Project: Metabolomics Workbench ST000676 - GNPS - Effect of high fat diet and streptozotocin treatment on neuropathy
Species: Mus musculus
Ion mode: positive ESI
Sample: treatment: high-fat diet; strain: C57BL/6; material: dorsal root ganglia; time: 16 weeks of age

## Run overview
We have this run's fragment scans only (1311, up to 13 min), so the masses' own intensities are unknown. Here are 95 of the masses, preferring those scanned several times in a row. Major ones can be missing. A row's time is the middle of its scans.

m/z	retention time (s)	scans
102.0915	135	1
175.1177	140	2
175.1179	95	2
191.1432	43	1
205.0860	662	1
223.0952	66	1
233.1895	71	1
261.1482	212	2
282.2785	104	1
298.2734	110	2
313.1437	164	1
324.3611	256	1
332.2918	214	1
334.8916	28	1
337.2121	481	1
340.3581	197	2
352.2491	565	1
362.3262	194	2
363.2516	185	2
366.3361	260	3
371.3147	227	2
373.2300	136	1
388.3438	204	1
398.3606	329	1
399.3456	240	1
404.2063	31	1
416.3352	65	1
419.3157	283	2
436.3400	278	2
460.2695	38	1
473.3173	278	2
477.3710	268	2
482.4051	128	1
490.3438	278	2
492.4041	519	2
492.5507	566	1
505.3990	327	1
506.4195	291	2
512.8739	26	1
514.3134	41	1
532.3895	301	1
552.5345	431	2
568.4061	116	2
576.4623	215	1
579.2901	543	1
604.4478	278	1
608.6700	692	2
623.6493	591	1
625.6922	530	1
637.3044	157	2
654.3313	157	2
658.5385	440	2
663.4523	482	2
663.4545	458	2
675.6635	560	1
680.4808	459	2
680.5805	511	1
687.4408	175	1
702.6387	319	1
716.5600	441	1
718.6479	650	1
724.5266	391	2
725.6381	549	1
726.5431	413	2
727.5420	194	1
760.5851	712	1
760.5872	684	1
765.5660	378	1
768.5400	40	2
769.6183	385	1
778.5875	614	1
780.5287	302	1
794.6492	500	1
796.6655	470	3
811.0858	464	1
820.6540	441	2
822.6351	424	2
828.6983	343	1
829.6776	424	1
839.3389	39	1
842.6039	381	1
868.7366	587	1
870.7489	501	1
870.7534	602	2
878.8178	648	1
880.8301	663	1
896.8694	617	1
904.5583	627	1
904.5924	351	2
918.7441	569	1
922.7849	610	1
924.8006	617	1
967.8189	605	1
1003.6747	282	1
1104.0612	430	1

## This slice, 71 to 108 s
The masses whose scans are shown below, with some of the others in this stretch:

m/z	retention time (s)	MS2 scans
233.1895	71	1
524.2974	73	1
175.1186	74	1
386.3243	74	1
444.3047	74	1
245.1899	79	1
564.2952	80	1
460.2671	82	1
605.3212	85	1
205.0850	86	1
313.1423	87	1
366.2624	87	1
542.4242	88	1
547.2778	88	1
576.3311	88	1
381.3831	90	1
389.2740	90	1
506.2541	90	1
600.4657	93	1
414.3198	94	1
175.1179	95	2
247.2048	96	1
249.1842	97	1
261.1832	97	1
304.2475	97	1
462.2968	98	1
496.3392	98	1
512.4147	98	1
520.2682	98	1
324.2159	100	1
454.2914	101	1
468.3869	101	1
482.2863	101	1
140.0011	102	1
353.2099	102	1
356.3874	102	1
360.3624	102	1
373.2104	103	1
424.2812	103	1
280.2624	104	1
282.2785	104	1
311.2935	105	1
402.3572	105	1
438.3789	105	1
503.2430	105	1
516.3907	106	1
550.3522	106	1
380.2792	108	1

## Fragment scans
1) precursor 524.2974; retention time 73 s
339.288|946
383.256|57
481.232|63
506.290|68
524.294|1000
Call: Composition C24H47NO9P+; not identified further. Likely class: Glycerophospholipids.
Peaks: 524.294 C24H47NO9P+ (precursor) | 506.290 C24H45NO8P+ loss of H2O | 383.256 C18H40O6P+ loss of C6H7NO3 | 339.288 C21H39O3+ loss of C3H8NO6P

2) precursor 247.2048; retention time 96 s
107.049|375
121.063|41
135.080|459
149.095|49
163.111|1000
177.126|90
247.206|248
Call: Best ion formula, uncertain: C17H27O+.
Peaks: 247.206 C17H27O+ (precursor) | 163.111 C11H15O+ loss of C6H12 | 149.095 C10H13O+ loss of C7H14 | 135.080 C9H11O+ loss of C8H16 | 107.049 C7H7O+ loss of C10H20

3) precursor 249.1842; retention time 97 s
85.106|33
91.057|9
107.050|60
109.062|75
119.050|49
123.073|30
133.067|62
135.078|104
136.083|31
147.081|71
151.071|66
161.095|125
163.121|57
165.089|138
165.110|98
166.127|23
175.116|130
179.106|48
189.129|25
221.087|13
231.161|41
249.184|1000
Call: Best ion formula, uncertain: C16H25O2+.

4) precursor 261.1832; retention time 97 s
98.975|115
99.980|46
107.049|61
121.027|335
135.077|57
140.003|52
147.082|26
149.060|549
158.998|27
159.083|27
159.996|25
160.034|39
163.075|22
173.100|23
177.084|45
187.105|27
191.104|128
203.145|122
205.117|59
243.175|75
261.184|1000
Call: Best ion formula, uncertain: C15H26NaO2+. This ion alone may not settle the call.

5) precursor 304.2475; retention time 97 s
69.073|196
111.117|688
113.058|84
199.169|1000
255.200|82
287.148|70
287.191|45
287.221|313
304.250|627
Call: Best ion formula, uncertain: C16H34NO4+. This ion alone may not settle the call.
Peaks: 304.250 C16H34NO4+ (precursor) | 287.221 C16H31O4+ loss of NH3 | 199.169 C12H23O2+ loss of C4H11NO2 | 111.117 C8H15+ loss of C8H19NO4

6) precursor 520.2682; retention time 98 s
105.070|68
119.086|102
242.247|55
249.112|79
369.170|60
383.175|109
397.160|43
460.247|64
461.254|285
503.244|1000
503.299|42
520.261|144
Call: Best ion formula, uncertain: C31H38NO6+.
Peaks: 503.244 C31H35O6+ loss of NH3 | 461.254 C29H35NO4+• | 460.247 C29H34NO4+ loss of C2H4O2 | 369.170 C22H25O5+ loss of C9H13NO | 249.112 C14H17O4+ | 119.086 C9H11+ | 105.070 C8H9+

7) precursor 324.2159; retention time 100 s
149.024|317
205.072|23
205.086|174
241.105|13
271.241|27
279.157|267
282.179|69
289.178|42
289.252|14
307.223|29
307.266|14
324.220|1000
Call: Neutral losses: H2O + NH3 to 289.178, C2H7N to 279.157. Ranked ion formulas (unconfirmed): C18H30NO4+, score 0.58. If C18H30NO4+: assigned ions: 289.178 C18H25O3+, 279.157 C16H23O4+, 149.024 C8H5O3+.

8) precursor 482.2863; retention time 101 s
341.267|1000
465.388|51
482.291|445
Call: Composition C22H45NO8P+; not identified further. Likely class: Glycerophospholipids.
Peaks: 482.291 C22H45NO8P+ (precursor) | 341.267 C20H37O4+ loss of C2H8NO4P

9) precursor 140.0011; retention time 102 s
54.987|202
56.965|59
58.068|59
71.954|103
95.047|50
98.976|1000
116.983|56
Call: Likely inorganic or metal-containing ion.

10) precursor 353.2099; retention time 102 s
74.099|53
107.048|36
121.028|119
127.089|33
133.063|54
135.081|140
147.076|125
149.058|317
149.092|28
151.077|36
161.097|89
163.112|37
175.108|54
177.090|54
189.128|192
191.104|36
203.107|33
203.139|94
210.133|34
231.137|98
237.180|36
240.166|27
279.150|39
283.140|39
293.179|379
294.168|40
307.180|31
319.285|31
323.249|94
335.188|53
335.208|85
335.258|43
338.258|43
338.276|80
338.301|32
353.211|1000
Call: Best ion formula, uncertain: C23H29O3+. A better scan would help confirm this.

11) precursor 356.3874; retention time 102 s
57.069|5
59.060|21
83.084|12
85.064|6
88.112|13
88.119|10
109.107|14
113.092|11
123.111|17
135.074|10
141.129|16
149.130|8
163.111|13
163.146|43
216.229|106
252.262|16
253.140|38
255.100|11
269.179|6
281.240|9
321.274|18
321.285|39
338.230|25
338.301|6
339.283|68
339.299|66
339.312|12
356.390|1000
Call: Small ions: 88.112 C5H14N+, 83.084 C6H11+, 59.060 C2H7N2+.

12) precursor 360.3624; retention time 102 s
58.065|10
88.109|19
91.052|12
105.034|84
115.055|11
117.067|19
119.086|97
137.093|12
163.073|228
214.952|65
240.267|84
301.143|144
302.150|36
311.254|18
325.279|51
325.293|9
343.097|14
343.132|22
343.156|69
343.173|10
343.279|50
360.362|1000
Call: Best ion formula, uncertain: C25H46N+.

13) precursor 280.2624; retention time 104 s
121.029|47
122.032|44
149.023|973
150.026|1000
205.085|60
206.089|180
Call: Best ion formula, uncertain: C18H34NO+. This ion alone may not settle the call. Some main peaks are unassigned, so the spectrum may be mixed.

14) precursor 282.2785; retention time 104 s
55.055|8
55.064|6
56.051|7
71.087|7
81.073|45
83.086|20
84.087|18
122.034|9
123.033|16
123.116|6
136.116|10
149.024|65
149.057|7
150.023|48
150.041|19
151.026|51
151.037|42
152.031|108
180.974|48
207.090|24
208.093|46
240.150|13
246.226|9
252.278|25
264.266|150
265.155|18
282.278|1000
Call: C18H36NO+; most likely C18H35NO as [M+H]+. No structure assigned.

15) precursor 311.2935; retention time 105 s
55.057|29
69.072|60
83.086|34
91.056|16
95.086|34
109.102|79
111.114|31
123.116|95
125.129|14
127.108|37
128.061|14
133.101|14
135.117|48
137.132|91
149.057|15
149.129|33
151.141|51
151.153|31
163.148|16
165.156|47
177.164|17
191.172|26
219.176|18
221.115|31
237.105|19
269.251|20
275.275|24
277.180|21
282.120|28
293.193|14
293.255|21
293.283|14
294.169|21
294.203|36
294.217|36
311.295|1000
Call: Composition C20H39O2+; not identified further.

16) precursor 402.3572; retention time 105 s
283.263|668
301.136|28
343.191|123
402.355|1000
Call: Best ion formula, uncertain: C23H48NO4+. A better scan would help confirm this.
Peaks: 402.355 C23H48NO4+ (precursor) | 283.263 C18H35O2+ loss of C5H13NO2

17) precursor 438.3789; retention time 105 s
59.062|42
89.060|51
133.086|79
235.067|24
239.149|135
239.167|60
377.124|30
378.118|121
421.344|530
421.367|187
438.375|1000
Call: Composition C23H52NO6+; not identified further. A better scan would help confirm this.

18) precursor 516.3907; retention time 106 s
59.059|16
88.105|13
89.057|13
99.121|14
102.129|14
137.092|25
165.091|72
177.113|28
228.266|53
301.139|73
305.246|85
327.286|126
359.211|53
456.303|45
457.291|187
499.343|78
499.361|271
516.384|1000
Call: Neutral losses: NH3 to 499.361. Small ions: 59.059 C2H7N2+.

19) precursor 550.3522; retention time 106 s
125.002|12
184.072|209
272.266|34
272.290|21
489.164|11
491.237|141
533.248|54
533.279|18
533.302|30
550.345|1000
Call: Best ion formula, uncertain: C27H53NO8P+.

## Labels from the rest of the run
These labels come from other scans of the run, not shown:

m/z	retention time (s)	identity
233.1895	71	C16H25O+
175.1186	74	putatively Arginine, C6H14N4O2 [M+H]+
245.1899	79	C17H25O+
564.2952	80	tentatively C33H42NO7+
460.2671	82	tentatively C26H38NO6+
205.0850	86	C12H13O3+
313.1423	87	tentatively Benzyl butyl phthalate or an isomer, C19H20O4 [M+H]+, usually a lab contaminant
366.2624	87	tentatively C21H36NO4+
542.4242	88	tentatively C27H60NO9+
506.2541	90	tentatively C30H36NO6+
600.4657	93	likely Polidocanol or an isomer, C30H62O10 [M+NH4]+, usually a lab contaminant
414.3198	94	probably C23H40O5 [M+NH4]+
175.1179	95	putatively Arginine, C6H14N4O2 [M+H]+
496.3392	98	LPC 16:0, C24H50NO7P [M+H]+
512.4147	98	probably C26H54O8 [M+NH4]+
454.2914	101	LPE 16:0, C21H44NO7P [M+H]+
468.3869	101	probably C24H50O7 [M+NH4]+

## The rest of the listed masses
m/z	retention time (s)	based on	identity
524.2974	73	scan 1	C24H47NO9P+
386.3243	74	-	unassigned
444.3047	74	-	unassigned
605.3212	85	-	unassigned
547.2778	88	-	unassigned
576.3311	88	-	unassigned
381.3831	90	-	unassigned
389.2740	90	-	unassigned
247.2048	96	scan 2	tentatively C17H27O+
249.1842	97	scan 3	tentatively C16H25O2+
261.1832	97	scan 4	tentatively C15H26NaO2+
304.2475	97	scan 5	tentatively C16H34NO4+
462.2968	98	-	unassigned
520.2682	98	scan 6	tentatively C31H38NO6+
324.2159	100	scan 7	unassigned
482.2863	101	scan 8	C22H45NO8P+
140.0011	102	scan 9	probably an inorganic or metal-containing ion
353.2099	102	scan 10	tentatively C23H29O3+
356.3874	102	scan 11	unassigned
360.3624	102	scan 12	tentatively C25H46N+
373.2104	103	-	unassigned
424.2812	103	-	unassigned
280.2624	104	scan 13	tentatively C18H34NO+ (the spectrum may be mixed)
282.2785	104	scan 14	probably C18H35NO [M+H]+
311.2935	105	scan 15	probably C20H39O2+
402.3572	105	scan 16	tentatively C23H48NO4+
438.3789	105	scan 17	probably C23H52NO6+
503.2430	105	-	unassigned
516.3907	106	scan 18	unassigned
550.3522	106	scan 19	tentatively C27H53NO8P+
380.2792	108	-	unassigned